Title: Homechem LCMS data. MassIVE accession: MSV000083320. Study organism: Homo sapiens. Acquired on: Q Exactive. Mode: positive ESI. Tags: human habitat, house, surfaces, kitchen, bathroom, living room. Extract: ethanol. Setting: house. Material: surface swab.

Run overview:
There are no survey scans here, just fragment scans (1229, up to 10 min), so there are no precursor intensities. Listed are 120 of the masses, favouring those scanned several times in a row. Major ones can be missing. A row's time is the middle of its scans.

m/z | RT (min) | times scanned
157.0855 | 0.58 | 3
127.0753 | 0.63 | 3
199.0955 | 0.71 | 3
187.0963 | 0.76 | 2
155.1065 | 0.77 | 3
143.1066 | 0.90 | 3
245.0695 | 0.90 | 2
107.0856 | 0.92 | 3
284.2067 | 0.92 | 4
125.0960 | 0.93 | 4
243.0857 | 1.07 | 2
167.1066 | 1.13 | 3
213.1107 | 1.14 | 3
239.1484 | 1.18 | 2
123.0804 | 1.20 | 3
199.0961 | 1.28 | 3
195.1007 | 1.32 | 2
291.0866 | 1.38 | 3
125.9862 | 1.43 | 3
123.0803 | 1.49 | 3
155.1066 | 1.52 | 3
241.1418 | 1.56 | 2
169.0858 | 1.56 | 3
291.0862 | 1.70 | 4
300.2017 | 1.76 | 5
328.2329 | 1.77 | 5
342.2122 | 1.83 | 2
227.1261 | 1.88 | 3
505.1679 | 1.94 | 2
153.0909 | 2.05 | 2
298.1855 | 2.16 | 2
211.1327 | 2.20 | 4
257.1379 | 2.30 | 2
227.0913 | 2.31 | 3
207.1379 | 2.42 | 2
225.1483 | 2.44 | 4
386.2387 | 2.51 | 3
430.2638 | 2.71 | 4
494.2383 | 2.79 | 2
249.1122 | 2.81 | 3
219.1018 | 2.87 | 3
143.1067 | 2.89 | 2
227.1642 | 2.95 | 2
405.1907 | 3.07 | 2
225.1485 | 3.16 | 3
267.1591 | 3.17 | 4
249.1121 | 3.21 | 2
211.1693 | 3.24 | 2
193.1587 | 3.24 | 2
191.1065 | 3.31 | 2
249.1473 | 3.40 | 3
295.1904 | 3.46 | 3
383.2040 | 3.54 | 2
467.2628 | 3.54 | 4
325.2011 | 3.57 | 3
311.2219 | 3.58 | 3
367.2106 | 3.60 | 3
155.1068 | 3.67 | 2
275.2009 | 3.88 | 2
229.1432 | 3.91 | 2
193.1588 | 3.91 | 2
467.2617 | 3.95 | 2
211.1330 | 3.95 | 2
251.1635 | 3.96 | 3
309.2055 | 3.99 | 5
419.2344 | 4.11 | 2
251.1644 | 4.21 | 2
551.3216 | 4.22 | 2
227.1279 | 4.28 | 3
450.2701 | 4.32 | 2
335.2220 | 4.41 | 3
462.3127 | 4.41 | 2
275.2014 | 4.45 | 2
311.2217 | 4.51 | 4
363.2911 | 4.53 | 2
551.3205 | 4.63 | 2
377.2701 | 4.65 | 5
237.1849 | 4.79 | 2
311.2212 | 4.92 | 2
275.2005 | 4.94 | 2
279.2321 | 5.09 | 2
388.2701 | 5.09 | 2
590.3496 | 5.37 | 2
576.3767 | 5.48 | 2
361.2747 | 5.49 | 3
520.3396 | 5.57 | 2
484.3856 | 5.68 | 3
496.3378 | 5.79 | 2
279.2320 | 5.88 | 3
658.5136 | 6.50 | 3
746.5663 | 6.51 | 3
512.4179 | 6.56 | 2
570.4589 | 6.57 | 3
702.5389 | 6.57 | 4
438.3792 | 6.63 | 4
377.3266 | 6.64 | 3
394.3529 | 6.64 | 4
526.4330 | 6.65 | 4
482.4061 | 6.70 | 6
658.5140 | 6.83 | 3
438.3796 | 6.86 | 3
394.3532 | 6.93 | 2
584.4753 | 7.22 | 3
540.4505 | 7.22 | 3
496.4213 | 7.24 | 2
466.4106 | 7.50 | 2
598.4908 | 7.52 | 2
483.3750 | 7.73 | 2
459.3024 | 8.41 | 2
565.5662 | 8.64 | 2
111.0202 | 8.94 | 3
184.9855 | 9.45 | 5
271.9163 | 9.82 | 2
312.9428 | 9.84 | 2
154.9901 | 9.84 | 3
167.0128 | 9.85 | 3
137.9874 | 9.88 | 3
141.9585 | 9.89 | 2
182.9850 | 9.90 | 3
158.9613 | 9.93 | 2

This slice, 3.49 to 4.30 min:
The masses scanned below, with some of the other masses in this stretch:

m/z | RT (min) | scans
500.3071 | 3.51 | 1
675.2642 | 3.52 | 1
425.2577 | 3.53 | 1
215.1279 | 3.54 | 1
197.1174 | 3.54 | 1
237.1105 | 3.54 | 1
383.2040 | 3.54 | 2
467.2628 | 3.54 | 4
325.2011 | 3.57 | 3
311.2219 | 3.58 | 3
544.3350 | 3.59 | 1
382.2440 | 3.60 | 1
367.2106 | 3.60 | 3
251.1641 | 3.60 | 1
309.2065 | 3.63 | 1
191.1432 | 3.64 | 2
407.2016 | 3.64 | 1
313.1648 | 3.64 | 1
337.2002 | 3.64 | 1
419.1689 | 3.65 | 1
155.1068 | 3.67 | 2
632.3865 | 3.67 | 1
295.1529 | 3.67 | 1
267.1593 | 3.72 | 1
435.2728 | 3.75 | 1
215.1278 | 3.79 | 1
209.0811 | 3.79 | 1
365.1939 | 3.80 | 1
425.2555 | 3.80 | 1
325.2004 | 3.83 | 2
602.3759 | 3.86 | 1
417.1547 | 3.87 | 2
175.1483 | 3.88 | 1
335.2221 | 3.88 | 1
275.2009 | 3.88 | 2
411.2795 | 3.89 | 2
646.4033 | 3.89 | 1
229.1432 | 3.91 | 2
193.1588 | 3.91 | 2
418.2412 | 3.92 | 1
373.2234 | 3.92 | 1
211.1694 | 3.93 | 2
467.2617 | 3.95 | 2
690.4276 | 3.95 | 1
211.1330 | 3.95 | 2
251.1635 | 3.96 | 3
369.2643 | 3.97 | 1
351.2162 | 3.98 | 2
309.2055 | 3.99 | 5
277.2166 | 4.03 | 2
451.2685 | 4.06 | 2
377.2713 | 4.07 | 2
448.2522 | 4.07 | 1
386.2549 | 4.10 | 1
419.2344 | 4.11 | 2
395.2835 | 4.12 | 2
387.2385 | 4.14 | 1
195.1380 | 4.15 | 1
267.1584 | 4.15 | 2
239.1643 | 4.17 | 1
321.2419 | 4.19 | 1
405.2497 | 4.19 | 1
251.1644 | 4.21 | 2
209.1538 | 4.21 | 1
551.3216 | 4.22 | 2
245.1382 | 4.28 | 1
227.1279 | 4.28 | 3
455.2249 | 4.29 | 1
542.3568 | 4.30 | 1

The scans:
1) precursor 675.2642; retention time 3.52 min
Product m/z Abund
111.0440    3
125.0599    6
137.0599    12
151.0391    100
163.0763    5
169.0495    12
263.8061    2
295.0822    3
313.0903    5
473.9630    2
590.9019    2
[M+H]+ of C34H42O14; a weak lead is COc1cc(CC(CO)C(CO)Cc2ccc(OC3OC(COC(=O)c4ccc(O)c(OC)c4)C(O)C(O)C3O)c(OC)c2)ccc1O or something close to it.
Ranked candidates for C34H42O14 [M+H]+:
  COc1cc(CC(CO)C(CO)Cc2ccc(OC3OC(COC(=O)c4ccc(O)c(OC)c4)C(O)C(O)C3O)c(OC)c2)ccc1O 0.41
  other 0.59
Annotated peaks:
  125.0599 C7H9O2+
  137.0599 C8H9O2+
  151.0391 C8H7O3+
  163.0763 C10H11O2+
  169.0495 C8H9O4+
  313.0903 C14H17O8+

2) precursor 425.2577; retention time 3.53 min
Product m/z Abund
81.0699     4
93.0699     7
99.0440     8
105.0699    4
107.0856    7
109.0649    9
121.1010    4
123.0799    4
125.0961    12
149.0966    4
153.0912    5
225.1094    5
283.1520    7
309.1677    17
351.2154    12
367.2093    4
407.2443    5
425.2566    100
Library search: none. Formula: undetermined. By mass alone: 149.0966 C10H13O+, 125.0961 C8H13O+, 121.1010 C9H13+, 109.0649 C7H9O+, 107.0856 C8H11+, 105.0699 C8H9+, 99.0440 C5H7O2+, 93.0699 C7H9+, 81.0699 C6H9+.

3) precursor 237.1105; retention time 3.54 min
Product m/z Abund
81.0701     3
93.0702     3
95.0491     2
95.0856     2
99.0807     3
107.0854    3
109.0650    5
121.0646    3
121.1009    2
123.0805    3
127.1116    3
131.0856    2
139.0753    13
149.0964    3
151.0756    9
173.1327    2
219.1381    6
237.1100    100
Ion formula probably C11H18NaO4+. This spectrum alone may not be enough to confirm it.
Annotated peaks:
  81.0701 C6H9+ loss of C5H9NaO4
  93.0702 C7H9+ loss of C4H9NaO4
  95.0491 C6H7O+ loss of C5H11NaO3
  95.0856 C7H11+ loss of C4H7NaO4
  99.0807 C6H11O+ loss of C5H7NaO3
  107.0854 C8H11+ loss of C3H7NaO4
  109.0650 C7H9O+ loss of C4H9NaO3
  121.0646 C8H9O+
  121.1009 C9H13+ loss of C2H5NaO4
  123.0805 C8H11O+ loss of C3H7NaO3
  127.1116 C8H15O+ loss of C3H3NaO3
  131.0856 C10H11+
  139.0753 C8H11O2+ loss of C3H7NaO2
  149.0964 C10H13O+
  151.0756 C9H11O2+
  237.1100 precursor

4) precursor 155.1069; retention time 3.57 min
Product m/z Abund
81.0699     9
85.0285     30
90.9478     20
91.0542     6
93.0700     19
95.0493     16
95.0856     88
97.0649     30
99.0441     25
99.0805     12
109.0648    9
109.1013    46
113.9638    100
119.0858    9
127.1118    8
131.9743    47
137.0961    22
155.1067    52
Ion C9H15O2+, likely [M+H]+ of C9H14O2; structure open.
Ranked candidates for C9H14O2 [M+H]+:
  4-Oxo-2-nonenal, CCCCCC(=O)C=CC=O 0.08
  5-pentyl-3H-furan-2-one, CCCCCC1=CCC(=O)O1 0.08
  2-propan-2-ylcyclohexane-1,4-dione, CC(C)C1CC(=O)CCC1=O 0.03
  other 0.81
Annotated peaks:
  81.0699 C6H9+ loss of C3H6O2
  85.0285 C4H5O2+ loss of C5H10
  91.0542 C7H7+
  93.0700 C7H9+ loss of C2H6O2
  95.0493 C6H7O+ loss of C3H8O
  95.0856 C7H11+ loss of C2H4O2
  97.0649 C6H9O+ loss of C3H6O
  99.0441 C5H7O2+ loss of C4H8
  99.0805 C6H11O+ loss of C3H4O
  109.0648 C7H9O+ loss of C2H6O
  109.1013 C8H13+ loss of CH2O2
  119.0858 C9H11+ loss of 2 H2O
  127.1118 C8H15O+ loss of CO
  137.0961 C9H13O+ loss of H2O
  155.1067 precursor

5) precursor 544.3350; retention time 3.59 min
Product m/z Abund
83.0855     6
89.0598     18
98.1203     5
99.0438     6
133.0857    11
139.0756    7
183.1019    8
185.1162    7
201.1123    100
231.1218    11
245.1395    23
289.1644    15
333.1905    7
[M+NH4]+ of C24H46O12; best candidate, uncertain: O=C(CCCCCCC(=O)OCCOCCOCCOCCO)OCCOCCOCCOCCO.
Ranked candidates for C24H46O12 [M+NH4]+:
  O=C(CCCCCCC(=O)OCCOCCOCCOCCO)OCCOCCOCCOCCO 0.60
  other 0.40
Annotated peaks:
  83.0855 C6H11+
  89.0598 C4H9O2+
  99.0438 C5H7O2+
  133.0857 C6H13O3+
  139.0756 C8H11O2+
  183.1019 C10H15O3+
  201.1123 C10H17O4+
  231.1218 C11H19O5+
  245.1395 C12H21O5+
  289.1644 C14H25O6+

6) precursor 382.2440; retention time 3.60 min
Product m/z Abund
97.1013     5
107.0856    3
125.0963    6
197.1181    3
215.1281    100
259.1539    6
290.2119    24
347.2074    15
Composition C17H36NO8+; not identified further. This scan alone may not settle the call. Some main peaks are unassigned, so the spectrum may be mixed.

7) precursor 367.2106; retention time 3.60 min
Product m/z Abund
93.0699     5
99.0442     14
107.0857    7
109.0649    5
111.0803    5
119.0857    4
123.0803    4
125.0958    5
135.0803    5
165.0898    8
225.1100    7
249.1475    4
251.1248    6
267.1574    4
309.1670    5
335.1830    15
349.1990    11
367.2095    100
Ion formula probably C20H31O6+. This scan alone may not settle the call.
Annotated peaks:
  93.0699 C7H9+
  99.0442 C5H7O2+
  107.0857 C8H11+
  109.0649 C7H9O+
  111.0803 C7H11O+
  119.0857 C9H11+
  123.0803 C8H11O+
  125.0958 C8H13O+
  135.0803 C9H11O+
  249.1475 C15H21O3+ loss of C5H10O3
  367.2095 precursor

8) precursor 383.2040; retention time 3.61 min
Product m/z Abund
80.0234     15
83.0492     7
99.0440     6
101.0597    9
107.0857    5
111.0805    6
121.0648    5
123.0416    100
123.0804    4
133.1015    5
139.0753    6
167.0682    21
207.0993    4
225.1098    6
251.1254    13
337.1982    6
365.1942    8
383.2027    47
Ion formula probably C18H32NaO7+. Another ion of the same compound would help confirm this.
Annotated peaks:
  83.0492 C5H7O+
  99.0440 C5H7O2+
  101.0597 C5H9O2+
  107.0857 C8H11+
  111.0805 C7H11O+
  121.0648 C8H9O+
  123.0416 C5H8NaO2+
  123.0804 C8H11O+
  133.1015 C10H13+
  139.0753 C8H11O2+
  167.0682 C7H12NaO3+
  207.0993 C10H16NaO3+ loss of C8H16O4
  225.1098 C10H18NaO4+ loss of C8H14O3
  251.1254 C12H20NaO4+ loss of C6H12O3
  337.1982 C17H30NaO5+ loss of CH2O2
  365.1942 C18H30NaO6+ loss of H2O
  383.2027 precursor

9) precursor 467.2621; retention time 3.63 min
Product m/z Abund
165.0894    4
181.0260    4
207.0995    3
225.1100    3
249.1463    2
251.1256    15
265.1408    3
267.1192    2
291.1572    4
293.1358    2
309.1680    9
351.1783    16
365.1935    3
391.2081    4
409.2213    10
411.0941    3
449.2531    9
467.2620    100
Ion C23H40NaO8+, likely [M+Na]+ of C23H40O8; structure open. This scan alone may not settle the call.
Annotated peaks:
  165.0894 C8H14NaO2+
  207.0995 C10H16NaO3+
  225.1100 C10H18NaO4+
  249.1463 C13H22NaO3+
  251.1256 C12H20NaO4+
  265.1408 C13H22NaO4+
  267.1192 C12H20NaO5+
  291.1572 C15H24NaO4+ loss of C8H16O4
  293.1358 C14H22NaO5+ loss of C9H18O3
  309.1680 C15H26NaO5+ loss of C8H14O3
  351.1783 C17H28NaO6+ loss of C6H12O2
  365.1935 C18H30NaO6+ loss of C5H10O2
  391.2081 C20H32NaO6+ loss of C3H8O2
  449.2531 C23H38NaO7+ loss of H2O
  467.2620 precursor

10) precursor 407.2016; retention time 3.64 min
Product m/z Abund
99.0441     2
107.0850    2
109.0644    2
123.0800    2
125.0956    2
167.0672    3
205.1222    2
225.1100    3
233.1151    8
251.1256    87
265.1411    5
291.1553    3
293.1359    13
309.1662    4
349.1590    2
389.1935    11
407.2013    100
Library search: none. Formula: undetermined.

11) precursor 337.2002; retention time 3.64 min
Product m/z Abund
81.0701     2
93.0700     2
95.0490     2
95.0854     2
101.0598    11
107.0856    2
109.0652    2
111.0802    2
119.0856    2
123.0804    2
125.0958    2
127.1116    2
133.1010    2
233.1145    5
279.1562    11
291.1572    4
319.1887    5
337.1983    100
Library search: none. Ranked ion formulas (unconfirmed): C17H30NaO5+ 0.08. Neutral losses: H2O to 319.1887, C2H6O to 291.1572. By mass alone: 133.1010 C10H13+, 127.1116 C8H15O+, 123.0804 C8H11O+, 119.0856 C9H11+, 109.0652 C7H9O+, 107.0856 C8H11+, 101.0598 C5H9O2+, 95.0854 C7H11+, 95.0490 C6H7O+, 93.0700 C7H9+, 81.0701 C6H9+.

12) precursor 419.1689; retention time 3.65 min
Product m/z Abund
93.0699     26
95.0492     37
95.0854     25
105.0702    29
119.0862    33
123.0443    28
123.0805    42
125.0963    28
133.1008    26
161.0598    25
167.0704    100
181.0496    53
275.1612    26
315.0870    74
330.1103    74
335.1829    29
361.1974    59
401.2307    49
[M+H]+ of C22H26O8; best candidate, uncertain: syringaresinol, COc1cc(C2OCC3C(c4cc(OC)c(O)c(OC)c4)OCC23)cc(OC)c1O.
Ranked candidates for C22H26O8 [M+H]+:
  syringaresinol, COc1cc(C2OCC3C(c4cc(OC)c(O)c(OC)c4)OCC23)cc(OC)c1O 0.52
  other 0.48
Annotated peaks:
  93.0699 C7H9+
  95.0492 C6H7O+
  95.0854 C7H11+
  105.0702 C8H9+
  119.0862 C9H11+
  123.0443 C7H7O2+
  123.0805 C8H11O+
  125.0963 C8H13O+
  133.1008 C10H13+
  161.0598 C10H9O2+
  167.0704 C9H11O3+
  181.0496 C9H9O4+
  315.0870 C17H15O6+ loss of C5H12O2
  330.1103 C18H18O6+•

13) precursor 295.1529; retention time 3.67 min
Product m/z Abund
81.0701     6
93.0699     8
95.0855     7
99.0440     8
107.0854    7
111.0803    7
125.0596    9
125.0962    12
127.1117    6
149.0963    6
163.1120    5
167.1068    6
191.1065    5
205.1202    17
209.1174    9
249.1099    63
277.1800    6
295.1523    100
Ion formula probably C14H24NaO5+. Another ion of the same compound would help confirm this.
Annotated peaks:
  81.0701 C6H9+
  93.0699 C7H9+
  95.0855 C7H11+
  99.0440 C5H7O2+ loss of C9H17NaO3
  107.0854 C8H11+ loss of C6H13NaO5
  111.0803 C7H11O+ loss of C7H13NaO4
  125.0596 C7H9O2+ loss of C7H15NaO3
  125.0962 C8H13O+ loss of C6H11NaO4
  127.1117 C8H15O+ loss of C6H9NaO4
  149.0963 C10H13O+
  163.1120 C11H15O+
  167.1068 C10H15O2+ loss of C4H9NaO3
  191.1065 C12H15O2+
  205.1202 C11H18NaO2+ loss of C3H6O3
  209.1174 C12H17O3+
  249.1099 C12H18NaO4+ loss of C2H6O
  295.1523 precursor

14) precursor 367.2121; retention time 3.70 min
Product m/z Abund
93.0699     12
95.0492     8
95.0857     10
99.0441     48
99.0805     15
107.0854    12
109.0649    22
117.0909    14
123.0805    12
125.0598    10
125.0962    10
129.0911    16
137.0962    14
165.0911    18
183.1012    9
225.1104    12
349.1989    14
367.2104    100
Ion formula probably C20H31O6+. This scan alone may not settle the call.
Annotated peaks:
  93.0699 C7H9+
  95.0492 C6H7O+
  95.0857 C7H11+
  99.0441 C5H7O2+
  99.0805 C6H11O+
  107.0854 C8H11+
  109.0649 C7H9O+
  117.0909 C6H13O2+
  123.0805 C8H11O+
  125.0598 C7H9O2+
  125.0962 C8H13O+
  129.0911 C7H13O2+
  137.0962 C9H13O+
  165.0911 C10H13O2+
  183.1012 C10H15O3+ loss of C10H16O3
  367.2104 precursor

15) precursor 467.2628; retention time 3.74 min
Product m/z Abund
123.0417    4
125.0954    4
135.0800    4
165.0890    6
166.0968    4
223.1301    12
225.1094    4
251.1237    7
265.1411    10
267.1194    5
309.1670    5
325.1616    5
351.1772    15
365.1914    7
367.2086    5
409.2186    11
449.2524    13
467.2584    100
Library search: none. Formula: undetermined. Neutral losses: H2O to 449.2524. By mass alone: 166.0968 C8H12N3O+.

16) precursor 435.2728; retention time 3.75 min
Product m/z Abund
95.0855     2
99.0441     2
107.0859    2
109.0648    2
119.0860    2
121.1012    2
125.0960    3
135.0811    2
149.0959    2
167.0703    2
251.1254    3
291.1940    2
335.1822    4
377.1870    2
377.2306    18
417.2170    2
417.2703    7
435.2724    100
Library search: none. Formula: undetermined. By mass alone: 149.0959 C10H13O+, 135.0811 C9H11O+, 125.0960 C8H13O+, 121.1012 C9H13+, 119.0860 C9H11+, 109.0648 C7H9O+, 107.0859 C8H11+, 99.0441 C5H7O2+, 95.0855 C7H11+.

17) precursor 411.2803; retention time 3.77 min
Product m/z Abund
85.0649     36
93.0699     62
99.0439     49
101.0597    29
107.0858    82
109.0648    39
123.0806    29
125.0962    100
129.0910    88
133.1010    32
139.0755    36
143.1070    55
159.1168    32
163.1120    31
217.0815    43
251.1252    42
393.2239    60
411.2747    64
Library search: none. Formula: undetermined. By mass alone: 163.1120 C11H15O+, 159.1168 C12H15+, 143.1070 C8H15O2+, 133.1010 C10H13+, 129.0910 C7H13O2+, 125.0962 C8H13O+, 123.0806 C8H11O+, 109.0648 C7H9O+, 107.0858 C8H11+, 101.0597 C5H9O2+, 99.0439 C5H7O2+, 93.0699 C7H9+, 85.0649 C5H9O+.

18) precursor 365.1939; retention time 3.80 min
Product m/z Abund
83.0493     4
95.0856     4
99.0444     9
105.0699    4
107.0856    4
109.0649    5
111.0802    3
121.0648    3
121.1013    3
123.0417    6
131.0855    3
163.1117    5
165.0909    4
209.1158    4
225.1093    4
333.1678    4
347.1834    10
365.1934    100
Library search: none. Ranked ion formulas (unconfirmed): C18H30NaO6+ 0.64. Top candidate: [M+Na]+ of C18H30O6. If C18H30NaO6+: assigned product ions: 347.1834 C18H28NaO5+, 333.1678 C17H26NaO5+, 225.1093 C10H18NaO4+, 209.1158 C10H18NaO3+, 165.0909 C10H13O2+, 163.1117 C11H15O+, 131.0855 C10H11+, 123.0417 C5H8NaO2+, 121.1013 C9H13+, 121.0648 C8H9O+, 111.0802 C7H11O+, 109.0649 C7H9O+, 107.0856 C8H11+, 105.0699 C8H9+, 99.0444 C5H7O2+, 95.0856 C7H11+, 83.0493 C5H7O+. Neutral losses: H2O to 347.1834, CH4O to 333.1678.

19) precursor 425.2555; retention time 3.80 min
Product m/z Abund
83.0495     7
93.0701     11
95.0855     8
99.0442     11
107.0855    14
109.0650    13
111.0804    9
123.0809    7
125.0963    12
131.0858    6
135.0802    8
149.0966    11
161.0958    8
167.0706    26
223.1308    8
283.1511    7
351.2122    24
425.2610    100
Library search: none. Formula: undetermined. By mass alone: 149.0966 C10H13O+, 131.0858 C10H11+, 125.0963 C8H13O+, 123.0809 C8H11O+, 111.0804 C7H11O+, 109.0650 C7H9O+, 107.0855 C8H11+, 99.0442 C5H7O2+, 95.0855 C7H11+, 93.0701 C7H9+, 83.0495 C5H7O+.

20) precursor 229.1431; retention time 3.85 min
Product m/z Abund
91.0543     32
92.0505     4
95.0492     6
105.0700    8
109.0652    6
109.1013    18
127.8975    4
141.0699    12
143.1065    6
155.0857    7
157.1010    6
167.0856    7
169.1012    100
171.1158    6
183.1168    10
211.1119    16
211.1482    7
Composition C12H21O4+; not identified further. This scan alone may not settle the call. Some main peaks are unassigned, so the spectrum may be mixed.

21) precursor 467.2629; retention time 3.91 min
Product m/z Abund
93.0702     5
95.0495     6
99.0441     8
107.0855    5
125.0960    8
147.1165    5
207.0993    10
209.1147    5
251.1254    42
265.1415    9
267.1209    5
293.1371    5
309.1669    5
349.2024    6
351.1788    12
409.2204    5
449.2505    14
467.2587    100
Ion formula probably C23H40NaO8+. This scan alone may not settle the call.
Annotated peaks:
  93.0702 C7H9+
  95.0495 C6H7O+
  99.0441 C5H7O2+
  107.0855 C8H11+
  125.0960 C8H13O+
  147.1165 C11H15+
  207.0993 C10H16NaO3+
  209.1147 C10H18NaO3+
  251.1254 C12H20NaO4+
  265.1415 C13H22NaO4+
  267.1209 C12H20NaO5+
  293.1371 C14H22NaO5+ loss of C9H18O3
  309.1669 C15H26NaO5+ loss of C8H14O3
  349.2024 C20H29O5+
  351.1788 C17H28NaO6+ loss of C6H12O2
  449.2505 C23H38NaO7+ loss of H2O
  467.2587 precursor

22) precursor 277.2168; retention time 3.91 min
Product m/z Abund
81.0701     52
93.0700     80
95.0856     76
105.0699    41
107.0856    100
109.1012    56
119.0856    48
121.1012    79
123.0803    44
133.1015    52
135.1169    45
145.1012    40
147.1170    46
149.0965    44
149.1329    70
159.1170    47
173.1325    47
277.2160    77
Composition C18H29O2+; not identified further. This scan alone may not settle the call.
Annotated peaks:
  81.0701 C6H9+ loss of C12H20O2
  93.0700 C7H9+ loss of C11H20O2
  95.0856 C7H11+ loss of C11H18O2
  105.0699 C8H9+ loss of C10H20O2
  107.0856 C8H11+ loss of C10H18O2
  109.1012 C8H13+ loss of C10H16O2
  119.0856 C9H11+ loss of C9H18O2
  121.1012 C9H13+ loss of C9H16O2
  123.0803 C8H11O+ loss of C10H18O
  133.1015 C10H13+ loss of C8H16O2
  135.1169 C10H15+ loss of C8H14O2
  145.1012 C11H13+ loss of C7H16O2
  147.1170 C11H15+ loss of C7H14O2
  149.0965 C10H13O+ loss of C8H16O
  149.1329 C11H17+ loss of C7H12O2
  159.1170 C12H15+ loss of C6H14O2
  173.1325 C13H17+ loss of C5H12O2
  277.2160 precursor

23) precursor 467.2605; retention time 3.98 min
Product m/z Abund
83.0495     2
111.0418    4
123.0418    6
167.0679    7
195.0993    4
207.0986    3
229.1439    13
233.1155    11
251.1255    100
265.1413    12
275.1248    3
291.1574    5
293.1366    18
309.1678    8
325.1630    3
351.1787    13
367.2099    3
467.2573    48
Ion formula probably C23H40NaO8+.
Annotated peaks:
  111.0418 C4H8NaO2+
  123.0418 C5H8NaO2+
  167.0679 C7H12NaO3+
  229.1439 C12H21O4+
  233.1155 C12H18NaO3+
  251.1255 C12H20NaO4+
  265.1413 C13H22NaO4+
  291.1574 C15H24NaO4+ loss of C8H16O4
  293.1366 C14H22NaO5+ loss of C9H18O3
  309.1678 C15H26NaO5+ loss of C8H14O3
  351.1787 C17H28NaO6+ loss of C6H12O2
  467.2573 precursor

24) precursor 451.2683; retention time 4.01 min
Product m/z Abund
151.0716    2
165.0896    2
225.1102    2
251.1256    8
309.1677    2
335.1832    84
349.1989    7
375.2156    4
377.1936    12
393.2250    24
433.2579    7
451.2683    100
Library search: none. Ranked ion formulas (unconfirmed): C23H40NaO7+ 0.21; C24H36N4NaO3+ 0.11.

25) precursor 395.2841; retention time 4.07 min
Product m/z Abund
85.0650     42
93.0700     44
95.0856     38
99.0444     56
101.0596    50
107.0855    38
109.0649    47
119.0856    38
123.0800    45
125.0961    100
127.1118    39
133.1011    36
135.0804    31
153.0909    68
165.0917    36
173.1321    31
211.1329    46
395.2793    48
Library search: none. Formula: undetermined. By mass alone: 173.1321 C13H17+, 165.0917 C10H13O2+, 135.0804 C9H11O+, 133.1011 C10H13+, 127.1118 C8H15O+, 125.0961 C8H13O+, 119.0856 C9H11+, 109.0649 C7H9O+, 107.0855 C8H11+, 101.0596 C5H9O2+, 99.0444 C5H7O2+, 95.0856 C7H11+, 93.0700 C7H9+, 85.0650 C5H9O+.

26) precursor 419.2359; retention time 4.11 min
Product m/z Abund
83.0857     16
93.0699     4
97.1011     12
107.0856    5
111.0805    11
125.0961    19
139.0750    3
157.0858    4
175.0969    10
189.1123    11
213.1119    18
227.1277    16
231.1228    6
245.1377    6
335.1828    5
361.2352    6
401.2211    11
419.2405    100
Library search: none. Formula: undetermined. By mass alone: 157.0858 C8H13O3+, 125.0961 C8H13O+, 111.0805 C7H11O+, 107.0856 C8H11+, 97.1011 C7H13+, 93.0699 C7H9+, 83.0857 C6H11+.

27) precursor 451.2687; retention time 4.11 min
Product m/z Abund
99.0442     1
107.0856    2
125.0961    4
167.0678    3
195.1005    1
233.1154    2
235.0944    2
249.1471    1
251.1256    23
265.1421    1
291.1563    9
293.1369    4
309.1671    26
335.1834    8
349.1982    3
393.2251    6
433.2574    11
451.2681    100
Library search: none. Ranked ion formulas (unconfirmed): C23H40NaO7+ 0.25. Neutral losses: H2O to 433.2574. By mass alone: 125.0961 C8H13O+, 107.0856 C8H11+, 99.0442 C5H7O2+.

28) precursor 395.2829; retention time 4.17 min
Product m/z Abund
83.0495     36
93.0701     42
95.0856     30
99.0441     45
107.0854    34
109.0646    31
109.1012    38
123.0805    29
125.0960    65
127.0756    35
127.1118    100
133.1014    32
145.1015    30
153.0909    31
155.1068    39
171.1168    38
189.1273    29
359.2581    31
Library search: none. Ranked ion formulas (unconfirmed): C20H43O5S+ 0.19. By mass alone: 171.1168 C13H15+, 155.1068 C9H15O2+, 145.1015 C11H13+, 133.1014 C10H13+, 127.1118 C8H15O+, 127.0756 C7H11O2+, 125.0960 C8H13O+, 123.0805 C8H11O+, 109.1012 C8H13+, 107.0854 C8H11+, 99.0441 C5H7O2+, 95.0856 C7H11+, 93.0701 C7H9+, 83.0495 C5H7O+.

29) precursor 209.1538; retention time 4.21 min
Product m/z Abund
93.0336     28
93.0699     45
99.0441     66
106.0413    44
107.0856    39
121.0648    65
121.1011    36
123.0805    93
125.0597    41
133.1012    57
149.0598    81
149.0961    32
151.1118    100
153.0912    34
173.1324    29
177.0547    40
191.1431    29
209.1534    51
Ion C13H21O2+, likely [M+H]+ of C13H20O2; structure open.
Ranked candidates for C13H20O2 [M+H]+:
  CC(=O)C=CC12OC1(C)CCCC2(C)C 0.17
  hydroxy-beta-ionone, CC(=O)C=CC1=C(C)CC(O)CC1(C)C 0.12
  other 0.71
Annotated peaks:
  93.0336 C6H5O+ loss of C7H16O
  93.0699 C7H9+ loss of C6H12O2
  99.0441 C5H7O2+ loss of C8H14
  106.0413 C7H6O+•
  107.0856 C8H11+ loss of C5H10O2
  121.0648 C8H9O+ loss of C5H12O
  121.1011 C9H13+ loss of C4H8O2
  123.0805 C8H11O+ loss of C5H10O
  125.0597 C7H9O2+ loss of C6H12
  133.1012 C10H13+ loss of C3H8O2
  149.0961 C10H13O+ loss of C3H8O
  151.1118 C10H15O+ loss of C3H6O
  153.0912 C9H13O2+ loss of C4H8
  173.1324 C13H17+ loss of 2 H2O
  191.1431 C13H19O+ loss of H2O
  209.1534 precursor

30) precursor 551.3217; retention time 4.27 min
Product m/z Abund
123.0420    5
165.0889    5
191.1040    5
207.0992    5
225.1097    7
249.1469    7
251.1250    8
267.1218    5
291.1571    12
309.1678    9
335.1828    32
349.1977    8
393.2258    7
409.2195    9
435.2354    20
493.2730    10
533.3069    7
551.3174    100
Ion formula probably C28H48NaO9+.
Annotated peaks:
  123.0420 C5H8NaO2+
  165.0889 C8H14NaO2+
  191.1040 C10H16NaO2+
  207.0992 C10H16NaO3+
  225.1097 C10H18NaO4+
  249.1469 C13H22NaO3+
  251.1250 C12H20NaO4+
  267.1218 C14H19O5+
  291.1571 C15H24NaO4+
  309.1678 C15H26NaO5+
  335.1828 C17H28NaO5+
  349.1977 C18H30NaO5+
  409.2195 C20H34NaO7+ loss of C8H14O2
  435.2354 C22H36NaO7+ loss of C6H12O2
  533.3069 C28H46NaO8+ loss of H2O
  551.3174 precursor

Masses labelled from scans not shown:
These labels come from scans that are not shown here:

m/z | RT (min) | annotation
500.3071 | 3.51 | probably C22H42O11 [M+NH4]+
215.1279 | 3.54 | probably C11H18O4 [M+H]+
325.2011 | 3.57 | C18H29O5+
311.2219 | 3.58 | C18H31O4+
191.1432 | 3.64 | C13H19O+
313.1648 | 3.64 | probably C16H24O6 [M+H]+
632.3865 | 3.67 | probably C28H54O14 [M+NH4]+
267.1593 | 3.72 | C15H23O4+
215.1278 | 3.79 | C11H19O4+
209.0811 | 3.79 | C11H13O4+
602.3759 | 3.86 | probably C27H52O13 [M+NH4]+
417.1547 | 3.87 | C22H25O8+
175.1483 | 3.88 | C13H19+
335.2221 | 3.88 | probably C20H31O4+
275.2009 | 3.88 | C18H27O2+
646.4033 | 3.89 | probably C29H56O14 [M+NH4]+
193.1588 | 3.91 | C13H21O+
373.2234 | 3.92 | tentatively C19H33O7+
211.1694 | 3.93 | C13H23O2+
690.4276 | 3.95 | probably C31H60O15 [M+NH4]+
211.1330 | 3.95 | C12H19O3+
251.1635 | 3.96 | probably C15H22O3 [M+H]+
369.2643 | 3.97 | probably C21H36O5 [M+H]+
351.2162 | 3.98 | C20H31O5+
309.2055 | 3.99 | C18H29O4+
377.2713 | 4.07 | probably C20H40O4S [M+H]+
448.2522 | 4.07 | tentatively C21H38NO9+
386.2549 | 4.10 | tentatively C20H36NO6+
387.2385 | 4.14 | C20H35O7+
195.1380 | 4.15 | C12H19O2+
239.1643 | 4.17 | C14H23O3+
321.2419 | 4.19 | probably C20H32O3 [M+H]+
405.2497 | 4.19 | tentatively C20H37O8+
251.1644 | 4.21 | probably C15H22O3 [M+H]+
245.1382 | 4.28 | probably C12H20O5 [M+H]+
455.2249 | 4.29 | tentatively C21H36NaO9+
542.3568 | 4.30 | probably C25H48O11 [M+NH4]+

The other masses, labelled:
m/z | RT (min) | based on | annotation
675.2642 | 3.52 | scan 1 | tentatively COc1cc(CC(CO)C(CO)Cc2ccc(OC3OC(COC(=O)c4ccc(O)c(OC)c4)C(O)C(O)C3O)c(OC)c2)ccc1O or an isomer, C34H42O14 [M+H]+
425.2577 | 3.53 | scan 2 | no label
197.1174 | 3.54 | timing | probably [M+H-H2O]+ of the molecule that gives 215.1279 (C11H18O4)
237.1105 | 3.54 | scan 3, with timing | probably [M+Na]+ of the molecule that gives 215.1279 (C11H18O4)
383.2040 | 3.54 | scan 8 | tentatively C18H32NaO7+
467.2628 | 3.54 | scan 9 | probably C23H40O8 [M+Na]+
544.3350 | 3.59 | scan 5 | tentatively O=C(CCCCCCC(=O)OCCOCCOCCOCCO)OCCOCCOCCOCCO, C24H46O12 [M+NH4]+, usually a lab contaminant
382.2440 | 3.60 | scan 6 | probably C17H36NO8+ (the spectrum may be mixed)
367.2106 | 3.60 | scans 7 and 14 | tentatively C20H31O6+
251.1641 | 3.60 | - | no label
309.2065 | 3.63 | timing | probably [2M+H]+ of the molecule that gives 155.1068 (C9H14O2)
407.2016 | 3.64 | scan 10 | no label
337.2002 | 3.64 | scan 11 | no label
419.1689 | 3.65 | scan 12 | tentatively syringaresinol, C22H26O8 [M+H]+
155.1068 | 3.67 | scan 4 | probably C9H14O2 [M+H]+
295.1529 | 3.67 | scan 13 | tentatively C14H24NaO5+
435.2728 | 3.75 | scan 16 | no label
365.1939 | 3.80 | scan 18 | no label
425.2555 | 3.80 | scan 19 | no label
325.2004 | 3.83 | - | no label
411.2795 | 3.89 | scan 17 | no label
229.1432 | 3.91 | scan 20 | probably C12H21O4+ (the spectrum may be mixed)
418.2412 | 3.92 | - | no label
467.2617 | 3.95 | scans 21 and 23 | tentatively C23H40NaO8+
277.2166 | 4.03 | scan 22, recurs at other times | probably C18H29O2+ (perhaps background, or a peak's tail)
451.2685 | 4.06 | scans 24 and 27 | no label
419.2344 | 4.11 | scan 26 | no label
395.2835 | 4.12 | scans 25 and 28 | no label
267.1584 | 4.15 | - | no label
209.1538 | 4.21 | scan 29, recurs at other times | probably C13H20O2 [M+H]+ (perhaps background, or a peak's tail)
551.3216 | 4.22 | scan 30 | tentatively C28H48NaO9+
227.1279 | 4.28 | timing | probably [M+H-H2O]+ of the molecule that gives 245.1382 (C12H20O5)

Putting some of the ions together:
- At 3.54 min, 3 masses probably come from one molecule, C11H18O4: 215.1279 [M+H]+, 237.1105 [M+Na]+ and 197.1174 [M+H-H2O]+.
- At 3.67 min, 2 masses probably come from one molecule, C9H14O2: 155.1068 [M+H]+ and 309.2065 [2M+H]+.
- At 4.28 min, 2 masses probably come from one molecule, C12H20O5: 245.1382 [M+H]+ and 227.1279 [M+H-H2O]+.